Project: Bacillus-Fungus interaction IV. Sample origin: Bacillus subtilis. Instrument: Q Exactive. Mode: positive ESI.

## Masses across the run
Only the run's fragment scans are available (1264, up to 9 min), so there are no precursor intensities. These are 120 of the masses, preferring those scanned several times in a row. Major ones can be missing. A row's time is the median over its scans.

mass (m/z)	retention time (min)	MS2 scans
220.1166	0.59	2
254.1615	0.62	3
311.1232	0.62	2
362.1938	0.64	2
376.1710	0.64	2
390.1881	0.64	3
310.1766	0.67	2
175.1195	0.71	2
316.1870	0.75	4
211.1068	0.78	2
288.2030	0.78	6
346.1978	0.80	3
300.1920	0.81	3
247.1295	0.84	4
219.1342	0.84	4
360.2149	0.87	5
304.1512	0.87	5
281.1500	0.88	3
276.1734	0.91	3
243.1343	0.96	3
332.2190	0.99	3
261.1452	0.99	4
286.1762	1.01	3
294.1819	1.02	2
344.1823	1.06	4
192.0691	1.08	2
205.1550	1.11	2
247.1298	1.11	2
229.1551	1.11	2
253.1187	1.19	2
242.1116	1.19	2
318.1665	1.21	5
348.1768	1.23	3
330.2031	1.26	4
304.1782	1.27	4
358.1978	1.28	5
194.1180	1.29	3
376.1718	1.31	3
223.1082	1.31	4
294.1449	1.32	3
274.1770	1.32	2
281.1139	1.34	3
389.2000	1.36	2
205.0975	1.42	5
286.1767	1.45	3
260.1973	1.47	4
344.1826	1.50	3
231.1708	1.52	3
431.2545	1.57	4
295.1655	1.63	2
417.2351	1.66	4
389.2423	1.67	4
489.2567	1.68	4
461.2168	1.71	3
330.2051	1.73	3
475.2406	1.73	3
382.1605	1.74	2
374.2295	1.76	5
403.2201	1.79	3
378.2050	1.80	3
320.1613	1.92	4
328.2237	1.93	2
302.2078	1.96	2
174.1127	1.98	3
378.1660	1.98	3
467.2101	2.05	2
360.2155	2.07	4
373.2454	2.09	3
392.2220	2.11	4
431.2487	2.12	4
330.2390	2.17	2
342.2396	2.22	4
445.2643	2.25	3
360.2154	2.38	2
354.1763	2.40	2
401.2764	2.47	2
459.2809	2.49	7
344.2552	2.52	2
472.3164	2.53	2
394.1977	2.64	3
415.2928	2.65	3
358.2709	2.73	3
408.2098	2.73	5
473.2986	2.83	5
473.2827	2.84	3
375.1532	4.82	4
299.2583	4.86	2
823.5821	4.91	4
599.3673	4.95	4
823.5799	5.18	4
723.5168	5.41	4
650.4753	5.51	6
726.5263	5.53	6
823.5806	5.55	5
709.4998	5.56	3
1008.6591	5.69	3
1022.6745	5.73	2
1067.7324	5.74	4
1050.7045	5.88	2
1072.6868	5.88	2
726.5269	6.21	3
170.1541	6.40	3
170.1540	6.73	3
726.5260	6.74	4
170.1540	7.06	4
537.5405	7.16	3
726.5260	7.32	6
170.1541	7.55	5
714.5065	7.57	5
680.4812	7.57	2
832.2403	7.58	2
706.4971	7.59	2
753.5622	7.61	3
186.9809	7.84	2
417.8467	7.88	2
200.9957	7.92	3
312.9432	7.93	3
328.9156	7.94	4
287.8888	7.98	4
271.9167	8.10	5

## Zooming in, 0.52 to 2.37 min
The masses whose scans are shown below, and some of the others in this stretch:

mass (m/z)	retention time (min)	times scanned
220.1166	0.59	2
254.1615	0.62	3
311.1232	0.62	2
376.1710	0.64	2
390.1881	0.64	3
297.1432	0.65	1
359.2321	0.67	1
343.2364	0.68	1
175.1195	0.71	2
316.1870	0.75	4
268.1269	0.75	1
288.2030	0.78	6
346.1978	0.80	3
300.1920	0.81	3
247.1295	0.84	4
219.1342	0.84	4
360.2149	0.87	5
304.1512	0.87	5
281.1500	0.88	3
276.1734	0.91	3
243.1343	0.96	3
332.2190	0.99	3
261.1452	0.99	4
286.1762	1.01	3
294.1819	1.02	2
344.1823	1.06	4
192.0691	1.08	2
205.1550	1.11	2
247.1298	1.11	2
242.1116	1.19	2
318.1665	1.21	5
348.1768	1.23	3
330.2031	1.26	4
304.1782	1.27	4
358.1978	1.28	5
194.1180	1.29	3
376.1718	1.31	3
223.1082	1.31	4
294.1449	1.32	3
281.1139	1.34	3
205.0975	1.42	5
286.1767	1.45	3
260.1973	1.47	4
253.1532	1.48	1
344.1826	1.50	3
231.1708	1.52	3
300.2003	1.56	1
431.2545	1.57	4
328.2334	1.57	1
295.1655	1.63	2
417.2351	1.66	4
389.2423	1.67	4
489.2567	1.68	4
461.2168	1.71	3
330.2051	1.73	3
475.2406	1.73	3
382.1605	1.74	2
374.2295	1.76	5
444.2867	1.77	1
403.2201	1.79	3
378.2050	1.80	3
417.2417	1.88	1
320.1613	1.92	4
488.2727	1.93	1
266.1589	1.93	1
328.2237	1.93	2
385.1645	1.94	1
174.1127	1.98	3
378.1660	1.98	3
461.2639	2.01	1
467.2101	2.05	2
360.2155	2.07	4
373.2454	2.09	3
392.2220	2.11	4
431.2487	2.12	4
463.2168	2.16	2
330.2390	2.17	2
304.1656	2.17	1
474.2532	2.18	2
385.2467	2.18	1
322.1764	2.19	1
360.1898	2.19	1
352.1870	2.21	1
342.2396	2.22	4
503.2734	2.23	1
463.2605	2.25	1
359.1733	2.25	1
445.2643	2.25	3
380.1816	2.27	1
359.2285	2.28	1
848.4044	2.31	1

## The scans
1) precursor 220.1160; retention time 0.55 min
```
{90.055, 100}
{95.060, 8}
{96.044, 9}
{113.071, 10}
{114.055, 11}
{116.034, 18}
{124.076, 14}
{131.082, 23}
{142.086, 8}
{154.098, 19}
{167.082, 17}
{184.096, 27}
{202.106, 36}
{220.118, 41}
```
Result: Tentatively pantothenic acid, CC(C)(CO)C(O)C(=O)NCCC(=O)O or a related isomer (C9H17NO5, [M+H]+). (p = 0.52).
Peaks:
- 90.055 C3H8NO2+
- 96.044 C5H6NO+
- 114.055 C5H8NO2+
- 116.034 C4H6NO3+
- 124.076 C7H10NO+
- 142.086 C7H12NO2+
- 184.096 C9H14NO3+
- 220.118 C9H18NO5+ precursor

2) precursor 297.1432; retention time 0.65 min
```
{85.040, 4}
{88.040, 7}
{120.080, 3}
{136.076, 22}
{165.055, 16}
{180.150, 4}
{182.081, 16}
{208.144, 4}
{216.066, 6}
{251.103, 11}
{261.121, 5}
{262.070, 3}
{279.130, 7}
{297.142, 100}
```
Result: Mass differences fit 2 H2O to 261.121. Low-mass fragments fit 136.076 C8H10NO+, 120.080 C8H10N+, 88.040 C3H6NO2+, 85.040 C3H5N2O+. Often a marker: 136.076 (tyrosine immonium); isomers are possible.

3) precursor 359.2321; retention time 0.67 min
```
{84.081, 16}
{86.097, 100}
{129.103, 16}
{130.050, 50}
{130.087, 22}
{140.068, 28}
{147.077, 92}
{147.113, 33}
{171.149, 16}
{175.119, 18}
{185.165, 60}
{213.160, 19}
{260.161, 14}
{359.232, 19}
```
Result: Low-mass fragments fit 171.149 C9H19N2O+, 147.113 C6H15N2O2+, 147.077 C5H11N2O3+, 130.087 C6H12NO2+, 130.050 C5H8NO3+, 129.103 C6H13N2O+, 86.097 C5H12N+, 84.081 C5H10N+. Often a marker: 86.097 (leucine or isoleucine immonium), 84.081 (lysine or pipecolate immonium); isomers are possible.

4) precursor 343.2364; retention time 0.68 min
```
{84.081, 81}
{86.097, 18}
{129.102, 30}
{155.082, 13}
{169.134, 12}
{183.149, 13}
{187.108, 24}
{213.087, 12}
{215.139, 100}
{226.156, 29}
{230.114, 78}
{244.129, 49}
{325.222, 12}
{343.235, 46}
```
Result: Low-mass fragments fit 169.134 C9H17N2O+, 129.102 C6H13N2O+, 86.097 C5H12N+, 84.081 C5H10N+. Often a marker: 86.097 (leucine or isoleucine immonium), 84.081 (lysine or pipecolate immonium); isomers are possible.

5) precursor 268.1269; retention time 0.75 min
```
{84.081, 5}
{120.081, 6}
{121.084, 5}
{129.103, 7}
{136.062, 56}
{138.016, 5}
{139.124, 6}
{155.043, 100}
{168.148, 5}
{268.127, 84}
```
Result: C10H19N3NaO4+; most likely C10H19N3O4 as [M+Na]+. No structure assigned. (p = 0.88). Likely class: Carboxylic acids and derivatives.
Peaks:
- 84.081 C5H10N+
- 120.081 C8H10N+
- 129.103 C6H13N2O+
- 138.016 C4H5NNaO3+
- 139.124 C8H15N2+
- 155.043 C4H8N2NaO3+
- 168.148 C7H19N3Na+
- 268.127 C10H19N3NaO4+ precursor
Ranked candidates for C10H19N3O4 [M+Na]+:
- Ile-Asn, CCC(C)C(N)C(=O)NC(CC(N)=O)C(=O)O 0.09
- leucylasparagine, CC(C)CC(N)C(=O)NC(CC(N)=O)C(=O)O 0.05
- none of these 0.86

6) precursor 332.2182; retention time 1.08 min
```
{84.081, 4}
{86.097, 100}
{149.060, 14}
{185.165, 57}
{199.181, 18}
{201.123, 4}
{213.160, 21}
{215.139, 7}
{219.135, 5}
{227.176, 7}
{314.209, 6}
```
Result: Tentatively Leu-Val-Thr, CC(C)CC(N)C(=O)NC(C(=O)NC(C(=O)O)C(C)O)C(C)C or a related isomer (C15H29N3O5, [M+H]+). (p = 0.50). Likely class: Polypeptides.
Peaks:
- 84.081 C5H10N+
- 86.097 C5H12N+
- 149.060 C9H9O2+
- 185.165 C10H21N2O+
- 199.181 C11H23N2O+
- 201.123 C9H17N2O3+
- 213.160 C11H21N2O2+
- 215.139 C10H19N2O3+
- 219.135 C9H19N2O4+
- 227.176 C12H23N2O2+
- 314.209 C15H28N3O4+
Ranked candidates for C15H29N3O5 [M+H]+:
- Leu-Val-Thr, CC(C)CC(N)C(=O)NC(C(=O)NC(C(=O)O)C(C)O)C(C)C 0.09
- Val-Leu-Thr, CC(C)CC(NC(=O)C(N)C(C)C)C(=O)NC(C(=O)O)C(C)O 0.05
- Ile-Val-Thr, CCC(C)C(N)C(=O)NC(C(=O)NC(C(=O)O)C(C)O)C(C)C 0.04
- none of these 0.82

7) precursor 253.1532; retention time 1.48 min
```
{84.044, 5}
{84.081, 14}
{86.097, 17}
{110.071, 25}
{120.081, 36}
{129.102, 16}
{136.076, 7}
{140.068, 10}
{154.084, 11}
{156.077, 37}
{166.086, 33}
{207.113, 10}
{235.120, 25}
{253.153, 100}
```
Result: C11H22N2NaO3+; most likely C11H22N2O3 as [M+Na]+. No structure assigned. (p = 0.75). Likely class: Carboxylic acids and derivatives.
Peaks:
- 84.044 C4H6NO+
- 84.081 C5H10N+
- 86.097 C5H12N+
- 120.081 C8H10N+
- 129.102 C6H13N2O+
- 136.076 C8H10NO+
- 140.068 C5H11NNaO2+
- 154.084 C6H13NNaO2+
- 166.086 C9H12NO2+
- 253.153 C11H22N2NaO3+ precursor

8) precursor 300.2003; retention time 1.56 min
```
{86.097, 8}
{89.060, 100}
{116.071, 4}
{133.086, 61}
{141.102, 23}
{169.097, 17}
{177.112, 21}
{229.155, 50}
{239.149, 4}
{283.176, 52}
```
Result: Likely Hexaethylene glycol, OCCOCCOCCOCCOCCOCCO (C12H26O7, [M+NH4]+). (p = 0.81). Likely class: Organooxygen compounds.
Peaks:
- 89.060 C4H9O2+ (piece *CCOCCO)
- 133.086 C6H13O3+ (piece *CCOCCOCCO)
- 239.149 C10H23O6+ (piece *OCCOCCOCCOCCOCCO)
- 283.176 C12H27O7+
Ranked candidates for C12H26O7 [M+NH4]+:
- Hexaethylene glycol, OCCOCCOCCOCCOCCOCCO 0.81
- none of these 0.19

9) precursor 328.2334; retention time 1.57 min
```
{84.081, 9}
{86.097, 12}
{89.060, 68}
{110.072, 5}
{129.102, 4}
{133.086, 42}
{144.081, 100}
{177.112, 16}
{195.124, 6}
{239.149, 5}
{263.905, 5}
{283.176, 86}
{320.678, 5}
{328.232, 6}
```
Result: Ion formula probably C14H34NO7+. (p = 0.90).
Peaks:
- 89.060 C4H9O2+
- 133.086 C6H13O3+
- 177.112 C8H17O4+
- 195.124 C8H19O5+
- 239.149 C10H23O6+
- 283.176 C12H27O7+
- 328.232 C14H34NO7+ precursor

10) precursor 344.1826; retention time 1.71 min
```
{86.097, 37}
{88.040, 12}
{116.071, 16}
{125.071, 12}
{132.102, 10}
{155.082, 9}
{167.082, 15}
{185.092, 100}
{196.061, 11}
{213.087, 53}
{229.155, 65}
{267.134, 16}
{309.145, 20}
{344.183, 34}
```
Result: Tentatively Asp-Pro-Ile, CCC(C)C(NC(=O)C1CCCN1C(=O)C(N)CC(=O)O)C(=O)O or a related isomer (C15H25N3O6, [M+H]+). (p = 0.52).
Peaks:
- 86.097 C5H12N+
- 88.040 C3H6NO2+
- 116.071 C5H10NO2+
- 125.071 C6H9N2O+
- 132.102 C6H14NO2+
- 155.082 C7H11N2O2+
- 167.082 C8H11N2O2+
- 185.092 C8H13N2O3+
- 196.061 C9H10NO4+
- 213.087 C9H13N2O4+
- 229.155 C11H21N2O3+
- 267.134 C13H19N2O4+
- 309.145 C15H21N2O5+
- 344.183 C15H26N3O6+ precursor
Ranked candidates for C15H25N3O6 [M+H]+:
- Asp-Pro-Ile, CCC(C)C(NC(=O)C1CCCN1C(=O)C(N)CC(=O)O)C(=O)O 0.34
- Asp-Pro-Leu, CC(C)CC(NC(=O)C1CCCN1C(=O)C(N)CC(=O)O)C(=O)O 0.16
- none of these 0.50

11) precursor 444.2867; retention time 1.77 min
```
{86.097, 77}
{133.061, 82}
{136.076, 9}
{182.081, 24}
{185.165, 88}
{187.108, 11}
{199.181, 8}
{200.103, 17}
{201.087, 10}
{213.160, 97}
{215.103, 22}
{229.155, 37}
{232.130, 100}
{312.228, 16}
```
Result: Ranked ion formulas (unconfirmed): C25H38N3O4+, score 0.64. The first would be C25H37N3O4 as [M+H]+. Under C25H38N3O4+: fragment formulas: 312.228 C16H30N3O3+, 232.130 C9H18N3O4+, 229.155 C11H21N2O3+, 215.103 C9H15N2O4+, 213.160 C11H21N2O2+, 201.087 C8H13N2O4+, 200.103 C8H14N3O3+, 199.181 C11H23N2O+, 187.108 C8H15N2O3+, 185.165 C10H21N2O+, 182.081 C9H12NO3+, 136.076 C8H10NO+, 133.061 C4H9N2O3+, 86.097 C5H12N+.

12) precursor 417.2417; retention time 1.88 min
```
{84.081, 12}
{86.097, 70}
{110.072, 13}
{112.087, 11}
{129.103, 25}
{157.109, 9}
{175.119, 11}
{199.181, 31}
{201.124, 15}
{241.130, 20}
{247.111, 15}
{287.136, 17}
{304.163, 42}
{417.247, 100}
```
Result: Low-mass fragments fit 129.103 C6H13N2O+, 112.087 C5H10N3+, 110.072 C5H8N3+, 86.097 C5H12N+, 84.081 C5H10N+. Often a marker: 110.072 (histidine immonium), 86.097 (leucine or isoleucine immonium), 84.081 (lysine or pipecolate immonium); isomers are possible.

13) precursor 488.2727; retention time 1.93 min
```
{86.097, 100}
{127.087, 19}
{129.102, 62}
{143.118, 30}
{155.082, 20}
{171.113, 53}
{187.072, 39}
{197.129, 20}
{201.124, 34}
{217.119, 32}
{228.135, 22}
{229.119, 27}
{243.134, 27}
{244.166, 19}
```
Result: Ion formula probably C21H38N5O8+. This scan alone may not settle the call. (p = 0.72).
Peaks:
- 86.097 C5H12N+
- 127.087 C6H11N2O+
- 129.102 C6H13N2O+
- 143.118 C7H15N2O+
- 155.082 C7H11N2O2+
- 171.113 C8H15N2O2+
- 187.072 C7H11N2O4+
- 197.129 C10H17N2O2+
- 201.124 C9H17N2O3+
- 217.119 C9H17N2O4+
- 228.135 C10H18N3O3+
- 229.119 C10H17N2O4+
- 243.134 C11H19N2O4+
- 244.166 C11H22N3O3+

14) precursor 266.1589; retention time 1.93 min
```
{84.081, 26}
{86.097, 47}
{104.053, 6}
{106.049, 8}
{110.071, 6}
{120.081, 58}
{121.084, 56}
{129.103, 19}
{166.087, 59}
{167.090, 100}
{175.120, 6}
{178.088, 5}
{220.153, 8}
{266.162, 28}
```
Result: C14H21N2O3+; most likely C14H20N2O3 as [M+H]+. No structure assigned. What was isolated is the M+1 isotope of that ion. (p = 0.71)

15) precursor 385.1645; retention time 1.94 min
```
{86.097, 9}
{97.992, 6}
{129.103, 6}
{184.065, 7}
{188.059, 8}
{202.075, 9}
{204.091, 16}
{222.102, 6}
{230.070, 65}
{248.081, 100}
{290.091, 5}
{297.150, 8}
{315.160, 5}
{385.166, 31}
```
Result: Low-mass fragments fit 129.103 C6H13N2O+, 86.097 C5H12N+.

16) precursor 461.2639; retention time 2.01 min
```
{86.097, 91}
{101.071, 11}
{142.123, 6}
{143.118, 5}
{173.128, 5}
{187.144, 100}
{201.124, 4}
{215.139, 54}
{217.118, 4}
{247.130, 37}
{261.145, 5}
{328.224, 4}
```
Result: Low-mass fragments fit 142.123 C8H16NO+, 101.071 C4H9N2O+, 86.097 C5H12N+. Often a marker: 86.097 (leucine or isoleucine immonium); isomers are possible.

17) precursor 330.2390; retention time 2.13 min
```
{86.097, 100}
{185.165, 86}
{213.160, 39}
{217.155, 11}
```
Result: Tentatively Ile-Val-Val, CCC(C)C(N)C(=O)NC(C(=O)NC(C(=O)O)C(C)C)C(C)C or a related isomer (C16H31N3O4, [M+H]+). (p = 0.52). Likely class: Polypeptides.
Peaks:
- 86.097 C5H12N+
- 185.165 C10H21N2O+
- 213.160 C11H21N2O2+
- 217.155 C10H21N2O3+
Ranked candidates for C16H31N3O4 [M+H]+:
- Ile-Val-Val, CCC(C)C(N)C(=O)NC(C(=O)NC(C(=O)O)C(C)C)C(C)C 0.22
- Leu-Val-Val, CC(C)CC(N)C(=O)NC(C(=O)NC(C(=O)O)C(C)C)C(C)C 0.19
- Val-Leu-Val, CC(C)CC(NC(=O)C(N)C(C)C)C(=O)NC(C(=O)O)C(C)C 0.03
- none of these 0.56

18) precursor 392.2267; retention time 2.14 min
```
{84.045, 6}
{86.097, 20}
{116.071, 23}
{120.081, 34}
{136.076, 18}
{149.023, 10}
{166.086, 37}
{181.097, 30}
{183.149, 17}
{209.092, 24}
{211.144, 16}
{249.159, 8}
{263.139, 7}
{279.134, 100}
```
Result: Low-mass fragments fit 136.076 C8H10NO+, 120.081 C8H10N+, 116.071 C5H10NO2+, 86.097 C5H12N+, 84.045 C4H6NO+. Often a marker: 136.076 (tyrosine immonium), 120.081 (phenylalanine immonium), 86.097 (leucine or isoleucine immonium); isomers are possible.

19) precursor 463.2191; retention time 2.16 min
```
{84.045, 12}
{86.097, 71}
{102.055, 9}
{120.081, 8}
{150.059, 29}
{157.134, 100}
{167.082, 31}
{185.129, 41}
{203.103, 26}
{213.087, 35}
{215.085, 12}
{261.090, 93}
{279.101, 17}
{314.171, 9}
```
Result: Ion formula probably C22H31N4O7+. This ion alone may not settle the call. (p = 0.52).
Peaks:
- 84.045 C4H6NO+
- 86.097 C5H12N+
- 102.055 C4H8NO2+
- 120.081 C8H10N+
- 157.134 C8H17N2O+
- 167.082 C8H11N2O2+
- 185.129 C9H17N2O2+
- 203.103 C8H15N2O4+
- 213.087 C9H13N2O4+
- 314.171 C14H24N3O5+

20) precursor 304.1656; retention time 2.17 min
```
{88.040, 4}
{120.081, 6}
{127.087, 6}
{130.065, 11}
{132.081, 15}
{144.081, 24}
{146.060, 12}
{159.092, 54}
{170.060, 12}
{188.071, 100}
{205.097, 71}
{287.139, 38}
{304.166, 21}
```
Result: [M+H]+ of C16H21N3O3; probably Val-trp, CC(C)C(N)C(=O)NC(Cc1c[nH]c2ccccc12)C(=O)O or a near isomer. (p = 0.75). Likely class: Carboxylic acids and derivatives.
Peaks:
- 88.040 C3H6NO2+
- 120.081 C8H10N+
- 127.087 C6H11N2O+
- 130.065 C9H8N+
- 132.081 C9H10N+
- 144.081 C10H10N+
- 146.060 C9H8NO+
- 159.092 C10H11N2+
- 170.060 C11H8NO+
- 188.071 C11H10NO2+
- 205.097 C11H13N2O2+
- 287.139 C16H19N2O3+
- 304.166 C16H22N3O3+ precursor
Ranked candidates for C16H21N3O3 [M+H]+:
- Val-trp, CC(C)C(N)C(=O)NC(Cc1c[nH]c2ccccc12)C(=O)O 0.25
- tryptophylvaline, CC(C)C(NC(=O)C(N)Cc1c[nH]c2ccccc12)C(=O)O 0.09
- none of these 0.66

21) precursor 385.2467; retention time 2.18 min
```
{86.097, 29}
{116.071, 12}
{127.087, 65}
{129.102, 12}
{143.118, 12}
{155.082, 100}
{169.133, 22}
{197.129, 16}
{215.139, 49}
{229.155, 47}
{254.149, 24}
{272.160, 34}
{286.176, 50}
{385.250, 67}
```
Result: Low-mass fragments fit 155.082 C7H11N2O2+, 143.118 C7H15N2O+, 129.102 C6H13N2O+, 127.087 C6H11N2O+, 116.071 C5H10NO2+, 86.097 C5H12N+. Often a marker: 86.097 (leucine or isoleucine immonium); isomers are possible.

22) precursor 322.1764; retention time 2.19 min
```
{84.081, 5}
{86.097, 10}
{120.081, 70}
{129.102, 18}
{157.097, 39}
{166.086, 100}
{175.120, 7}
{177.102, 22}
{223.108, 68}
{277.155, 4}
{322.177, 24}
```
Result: [M+H]+ of C16H23N3O4; probably Val-Gly-Phe, CC(C)C(N)C(=O)NCC(=O)NC(Cc1ccccc1)C(=O)O or a near isomer. (p = 0.74). Likely class: Polypeptides.
Peaks:
- 84.081 C5H10N+
- 86.097 C5H12N+
- 120.081 C8H10N+
- 129.102 C6H13N2O+
- 157.097 C7H13N2O2+
- 166.086 C9H12NO2+
- 177.102 C10H13N2O+
- 223.108 C11H15N2O3+
- 277.155 C15H21N2O3+
- 322.177 C16H24N3O4+ precursor

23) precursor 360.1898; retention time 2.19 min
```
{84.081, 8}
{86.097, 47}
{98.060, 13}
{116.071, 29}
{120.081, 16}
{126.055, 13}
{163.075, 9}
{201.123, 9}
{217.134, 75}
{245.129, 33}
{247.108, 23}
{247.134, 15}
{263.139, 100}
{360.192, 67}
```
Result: Low-mass fragments fit 126.055 C6H8NO2+, 120.081 C8H10N+, 116.071 C5H10NO2+, 98.060 C5H8NO+, 86.097 C5H12N+, 84.081 C5H10N+. Often a marker: 120.081 (phenylalanine immonium), 86.097 (leucine or isoleucine immonium); isomers are possible.

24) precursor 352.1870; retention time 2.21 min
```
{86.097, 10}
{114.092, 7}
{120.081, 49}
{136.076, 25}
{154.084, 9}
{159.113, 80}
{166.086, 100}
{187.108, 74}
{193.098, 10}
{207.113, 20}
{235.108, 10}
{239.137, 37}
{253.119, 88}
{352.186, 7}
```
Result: Tentatively Val-Ser-Phe, CC(C)C(N)C(=O)NC(CO)C(=O)NC(Cc1ccccc1)C(=O)O or a related isomer (C17H25N3O5, [M+H]+). (p = 0.64). Likely class: Polypeptides.
Peaks:
- 86.097 C5H12N+
- 114.092 C6H12NO+
- 120.081 C8H10N+
- 136.076 C8H10NO+
- 159.113 C7H15N2O2+
- 166.086 C9H12NO2+
- 187.108 C8H15N2O3+
- 193.098 C10H13N2O2+
- 207.113 C11H15N2O2+
- 235.108 C12H15N2O3+
- 253.119 C12H17N2O4+
- 352.186 C17H26N3O5+ precursor

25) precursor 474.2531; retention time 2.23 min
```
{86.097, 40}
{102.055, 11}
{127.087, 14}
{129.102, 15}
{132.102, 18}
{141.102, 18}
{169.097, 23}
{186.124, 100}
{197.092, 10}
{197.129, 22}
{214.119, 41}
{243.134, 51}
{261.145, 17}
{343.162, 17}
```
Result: Low-mass fragments fit 169.097 C8H13N2O2+, 141.102 C7H13N2O+, 132.102 C6H14NO2+, 129.102 C6H13N2O+, 127.087 C6H11N2O+, 102.055 C4H8NO2+, 86.097 C5H12N+. Often a marker: 86.097 (leucine or isoleucine immonium); isomers are possible.

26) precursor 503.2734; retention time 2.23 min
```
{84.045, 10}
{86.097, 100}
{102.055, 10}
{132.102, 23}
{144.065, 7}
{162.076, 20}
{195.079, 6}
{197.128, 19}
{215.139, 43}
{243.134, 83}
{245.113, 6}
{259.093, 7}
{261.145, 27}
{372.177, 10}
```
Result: Tentatively CC(C)CC(N)C(=O)NC(CCC(=O)O)C(=O)NC(CCC(=O)O)C(=O)NC(CC(C)C)C(=O)O or a related isomer (C22H38N4O9, [M+H]+). (p = 0.52). Likely class: Polypeptides.
Peaks:
- 84.045 C4H6NO+
- 86.097 C5H12N+
- 102.055 C4H8NO2+
- 132.102 C6H14NO2+
- 144.065 C6H10NO3+
- 162.076 C6H12NO4+
- 197.128 C10H17N2O2+
- 215.139 C10H19N2O3+
- 243.134 C11H19N2O4+
- 245.113 C10H17N2O5+
- 259.093 C10H15N2O6+
- 261.145 C11H21N2O5+
- 372.177 C16H26N3O7+
Ranked candidates for C22H38N4O9 [M+H]+:
- CC(C)CC(N)C(=O)NC(CCC(=O)O)C(=O)NC(CCC(=O)O)C(=O)NC(CC(C)C)C(=O)O 0.34
- none of these 0.66

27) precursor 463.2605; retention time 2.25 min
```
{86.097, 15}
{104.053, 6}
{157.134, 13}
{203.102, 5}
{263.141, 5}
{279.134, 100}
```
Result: Low-mass fragments fit 157.134 C8H17N2O+, 86.097 C5H12N+. Often a marker: 86.097 (leucine or isoleucine immonium); isomers are possible.

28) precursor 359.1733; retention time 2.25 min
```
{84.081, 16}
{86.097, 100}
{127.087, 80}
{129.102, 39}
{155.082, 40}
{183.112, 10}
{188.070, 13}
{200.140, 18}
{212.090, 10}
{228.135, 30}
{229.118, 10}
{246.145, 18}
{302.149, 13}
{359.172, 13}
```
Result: [M+H]+ of C18H22N4O4; probably NCC(=O)N1CCCC1C(=O)NC(Cc1c[nH]c2ccccc12)C(=O)O or a near isomer. (p = 0.73). Likely class: Carboxylic acids and derivatives.
Peaks:
- 84.081 C5H10N+
- 86.097 C5H12N+
- 127.087 C6H11N2O+
- 129.102 C6H13N2O+
- 155.082 C7H11N2O2+
- 183.112 C9H15N2O2+
- 188.070 C11H10NO2+
- 200.140 C9H18N3O2+
- 212.090 C8H12N4O3+•
- 228.135 C10H18N3O3+
- 229.118 C10H17N2O4+
- 302.149 C16H20N3O3+
- 359.172 C18H23N4O4+ precursor

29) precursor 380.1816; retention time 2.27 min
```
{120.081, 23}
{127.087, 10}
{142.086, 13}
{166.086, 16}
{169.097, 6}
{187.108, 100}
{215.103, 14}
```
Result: [M+H]+ of C18H25N3O6; probably Asp-Val-Phe, CC(C)C(NC(=O)C(N)CC(=O)O)C(=O)NC(Cc1ccccc1)C(=O)O or a near isomer. (p = 0.72).
Peaks:
- 120.081 C8H10N+
- 127.087 C6H11N2O+
- 142.086 C7H12NO2+
- 166.086 C9H12NO2+
- 169.097 C8H13N2O2+
- 187.108 C8H15N2O3+
- 215.103 C9H15N2O4+

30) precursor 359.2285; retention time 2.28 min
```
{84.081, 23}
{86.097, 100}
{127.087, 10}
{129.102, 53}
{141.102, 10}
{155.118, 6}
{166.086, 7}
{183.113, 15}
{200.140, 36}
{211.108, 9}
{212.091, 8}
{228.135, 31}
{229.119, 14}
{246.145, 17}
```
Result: Tentatively Leu-Asn-Ile, CCC(C)C(NC(=O)C(CC(N)=O)NC(=O)C(N)CC(C)C)C(=O)O or a related isomer (C16H30N4O5, [M+H]+). (p = 0.51).
Peaks:
- 84.081 C5H10N+
- 86.097 C5H12N+
- 127.087 C6H11N2O+
- 129.102 C6H13N2O+
- 141.102 C7H13N2O+
- 155.118 C8H15N2O+
- 166.086 C9H12NO2+
- 183.113 C9H15N2O2+
- 200.140 C9H18N3O2+
- 211.108 C10H15N2O3+
- 212.091 C10H14NO4+
- 228.135 C10H18N3O3+
- 229.119 C10H17N2O4+
- 246.145 C10H20N3O4+
Ranked candidates for C16H30N4O5 [M+H]+:
- Leu-Asn-Ile, CCC(C)C(NC(=O)C(CC(N)=O)NC(=O)C(N)CC(C)C)C(=O)O 0.17
- Ile-Asn-Ile, CCC(C)C(N)C(=O)NC(CC(N)=O)C(=O)NC(C(=O)O)C(C)CC 0.12
- Ile-Asn-Leu, CCC(C)C(N)C(=O)NC(CC(N)=O)C(=O)NC(CC(C)C)C(=O)O 0.07
- Leu-Asn-Leu, CC(C)CC(N)C(=O)NC(CC(N)=O)C(=O)NC(CC(C)C)C(=O)O 0.06
- none of these 0.58

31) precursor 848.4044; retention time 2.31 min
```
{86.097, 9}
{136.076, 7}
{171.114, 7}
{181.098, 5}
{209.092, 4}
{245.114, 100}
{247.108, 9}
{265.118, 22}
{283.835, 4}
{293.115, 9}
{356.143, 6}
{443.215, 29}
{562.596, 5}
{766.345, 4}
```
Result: C39H58N7O14+; most likely C39H57N7O14 as [M+H]+. No structure assigned. (p = 0.78). Likely class: Polypeptides.
Peaks:
- 86.097 C5H12N+
- 136.076 C8H10NO+
- 171.114 C8H15N2O2+
- 209.092 C10H13N2O3+
- 245.114 C10H17N2O5+
- 247.108 C13H15N2O3+
- 265.118 C13H17N2O4+
- 443.215 C19H31N4O8+
Ranked candidates for C39H57N7O14 [M+H]+:
- CCC(C)C(NC(=O)C(Cc1ccc(O)cc1)NC(=O)C(N)CCC(=O)O)C(=O)N1CCCC1C(=O)NC(C(=O)N1CCCC1C(=O)NC(CCC(=O)O)C(=O)O)C(C)O (in silico) 0.08
- CC(C)CC(NC(=O)C(Cc1ccc(O)cc1)NC(=O)C(N)CCC(=O)O)C(=O)N1CCCC1C(=O)NC(C(=O)N1CCCC1C(=O)NC(CCC(=O)O)C(=O)O)C(C)O (in silico) 0.07
- none of these 0.85

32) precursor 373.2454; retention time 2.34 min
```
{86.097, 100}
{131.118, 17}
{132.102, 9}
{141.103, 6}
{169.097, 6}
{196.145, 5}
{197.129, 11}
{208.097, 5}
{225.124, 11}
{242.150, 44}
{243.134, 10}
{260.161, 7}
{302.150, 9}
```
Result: Tentatively Gln-Leu-Ile, CCC(C)C(NC(=O)C(CC(C)C)NC(=O)C(N)CCC(N)=O)C(=O)O or a related isomer (C17H32N4O5, [M+H]+). (p = 0.51).
Peaks:
- 86.097 C5H12N+
- 131.118 C6H15N2O+
- 132.102 C6H14NO2+
- 141.103 C7H13N2O+
- 169.097 C8H13N2O2+
- 196.145 C10H18N3O+
- 197.129 C10H17N2O2+
- 225.124 C11H17N2O3+
- 242.150 C11H20N3O3+
- 243.134 C11H19N2O4+
- 260.161 C11H22N3O4+

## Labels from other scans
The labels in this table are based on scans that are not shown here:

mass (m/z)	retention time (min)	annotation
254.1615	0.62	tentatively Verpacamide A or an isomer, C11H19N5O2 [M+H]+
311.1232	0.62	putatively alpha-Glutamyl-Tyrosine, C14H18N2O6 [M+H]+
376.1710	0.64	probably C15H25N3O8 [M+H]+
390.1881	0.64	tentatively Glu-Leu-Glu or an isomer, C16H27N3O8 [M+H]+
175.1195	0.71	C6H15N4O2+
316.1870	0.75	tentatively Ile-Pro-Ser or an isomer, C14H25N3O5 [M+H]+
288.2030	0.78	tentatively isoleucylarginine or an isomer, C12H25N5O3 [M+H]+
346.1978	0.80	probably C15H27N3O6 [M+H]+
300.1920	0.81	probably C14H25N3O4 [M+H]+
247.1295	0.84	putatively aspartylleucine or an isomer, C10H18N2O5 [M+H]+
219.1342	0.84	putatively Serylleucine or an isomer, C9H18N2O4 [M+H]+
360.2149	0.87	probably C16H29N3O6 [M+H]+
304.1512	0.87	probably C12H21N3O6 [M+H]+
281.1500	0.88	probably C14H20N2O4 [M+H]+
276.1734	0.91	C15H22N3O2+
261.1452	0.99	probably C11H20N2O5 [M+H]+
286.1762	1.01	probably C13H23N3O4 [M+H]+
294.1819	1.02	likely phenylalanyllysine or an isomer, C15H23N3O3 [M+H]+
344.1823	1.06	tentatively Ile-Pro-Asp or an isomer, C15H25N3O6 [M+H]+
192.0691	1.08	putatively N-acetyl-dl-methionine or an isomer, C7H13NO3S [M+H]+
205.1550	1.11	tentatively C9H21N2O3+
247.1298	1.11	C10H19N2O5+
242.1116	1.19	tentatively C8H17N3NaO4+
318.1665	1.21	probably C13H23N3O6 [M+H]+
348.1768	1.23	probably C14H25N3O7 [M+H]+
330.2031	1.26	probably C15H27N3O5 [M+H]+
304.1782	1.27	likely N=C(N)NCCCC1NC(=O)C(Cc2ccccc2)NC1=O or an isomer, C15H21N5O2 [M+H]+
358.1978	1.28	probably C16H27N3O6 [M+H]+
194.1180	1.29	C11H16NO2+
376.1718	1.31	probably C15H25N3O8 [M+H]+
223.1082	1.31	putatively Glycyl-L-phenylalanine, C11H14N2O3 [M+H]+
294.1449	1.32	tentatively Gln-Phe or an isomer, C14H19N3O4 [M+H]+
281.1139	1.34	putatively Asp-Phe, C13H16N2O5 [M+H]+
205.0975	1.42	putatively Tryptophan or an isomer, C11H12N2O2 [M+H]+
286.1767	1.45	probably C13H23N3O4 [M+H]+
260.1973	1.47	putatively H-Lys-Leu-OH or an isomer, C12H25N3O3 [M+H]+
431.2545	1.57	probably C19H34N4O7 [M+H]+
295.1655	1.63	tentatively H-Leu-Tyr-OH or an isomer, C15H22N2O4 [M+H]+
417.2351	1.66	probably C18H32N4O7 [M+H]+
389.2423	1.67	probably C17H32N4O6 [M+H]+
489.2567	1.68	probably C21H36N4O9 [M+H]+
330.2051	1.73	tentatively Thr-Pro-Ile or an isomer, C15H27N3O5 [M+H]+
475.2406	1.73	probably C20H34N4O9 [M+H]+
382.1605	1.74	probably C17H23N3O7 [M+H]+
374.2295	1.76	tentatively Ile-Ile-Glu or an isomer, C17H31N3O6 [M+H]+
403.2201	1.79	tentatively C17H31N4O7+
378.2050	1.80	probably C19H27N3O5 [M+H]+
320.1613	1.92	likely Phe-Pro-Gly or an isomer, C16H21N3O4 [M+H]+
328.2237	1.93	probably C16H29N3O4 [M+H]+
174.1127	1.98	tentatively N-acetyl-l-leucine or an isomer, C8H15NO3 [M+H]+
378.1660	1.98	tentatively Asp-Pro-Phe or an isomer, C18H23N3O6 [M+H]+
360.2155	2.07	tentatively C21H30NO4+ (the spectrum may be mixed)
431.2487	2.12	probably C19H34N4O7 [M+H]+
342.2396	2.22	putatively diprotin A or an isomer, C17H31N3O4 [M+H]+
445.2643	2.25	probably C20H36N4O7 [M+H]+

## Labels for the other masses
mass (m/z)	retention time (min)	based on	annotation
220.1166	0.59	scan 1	tentatively pantothenic acid or an isomer, C9H17NO5 [M+H]+
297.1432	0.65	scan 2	not assigned
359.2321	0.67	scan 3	not assigned
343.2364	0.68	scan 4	not assigned
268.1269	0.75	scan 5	probably C10H19N3O4 [M+Na]+
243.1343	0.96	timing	probably [M+H-H2O]+ of the molecule that gives 261.1452 (C11H20N2O5)
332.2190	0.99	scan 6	tentatively Leu-Val-Thr or an isomer, C15H29N3O5 [M+H]+
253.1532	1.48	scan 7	probably C11H22N2O3 [M+Na]+
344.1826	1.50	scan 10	tentatively Asp-Pro-Ile or an isomer, C15H25N3O6 [M+H]+
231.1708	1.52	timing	probably [M+H]+ of the molecule that gives 253.1532 (C11H22N2O3)
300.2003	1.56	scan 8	likely Hexaethylene glycol, C12H26O7 [M+NH4]+, usually a lab contaminant
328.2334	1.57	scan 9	tentatively C14H34NO7+
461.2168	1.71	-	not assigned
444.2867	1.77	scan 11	not assigned
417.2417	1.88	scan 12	not assigned
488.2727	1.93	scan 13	tentatively C21H38N5O8+
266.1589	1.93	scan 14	perhaps an isotope peak of C14H21N2O3+
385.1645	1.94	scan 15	not assigned
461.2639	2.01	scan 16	not assigned
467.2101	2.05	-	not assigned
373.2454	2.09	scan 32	tentatively Gln-Leu-Ile or an isomer, C17H32N4O5 [M+H]+
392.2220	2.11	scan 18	not assigned
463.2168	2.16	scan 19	tentatively C22H31N4O7+
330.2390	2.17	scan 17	tentatively Ile-Val-Val or an isomer, C16H31N3O4 [M+H]+
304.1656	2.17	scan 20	likely Val-trp or an isomer, C16H21N3O3 [M+H]+
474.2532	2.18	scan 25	not assigned
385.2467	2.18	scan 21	not assigned
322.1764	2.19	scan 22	likely Val-Gly-Phe or an isomer, C16H23N3O4 [M+H]+
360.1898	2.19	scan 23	not assigned
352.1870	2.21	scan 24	tentatively Val-Ser-Phe or an isomer, C17H25N3O5 [M+H]+
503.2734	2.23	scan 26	tentatively CC(C)CC(N)C(=O)NC(CCC(=O)O)C(=O)NC(CCC(=O)O)C(=O)NC(CC(C)C)C(=O)O or an isomer, C22H38N4O9 [M+H]+
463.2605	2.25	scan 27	not assigned
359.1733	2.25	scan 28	likely NCC(=O)N1CCCC1C(=O)NC(Cc1c[nH]c2ccccc12)C(=O)O or an isomer, C18H22N4O4 [M+H]+
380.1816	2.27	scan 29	likely Asp-Val-Phe or an isomer, C18H25N3O6 [M+H]+
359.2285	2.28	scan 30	tentatively Leu-Asn-Ile or an isomer, C16H30N4O5 [M+H]+
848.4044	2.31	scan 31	probably C39H57N7O14 [M+H]+

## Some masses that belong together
- At 0.99 min, 2 masses probably come from one molecule, C11H20N2O5: 261.1452 [M+H]+ and 243.1343 [M+H-H2O]+.
- At 1.48 min, 2 masses probably come from one molecule, C11H22N2O3: 253.1532 [M+Na]+ and 231.1708 [M+H]+.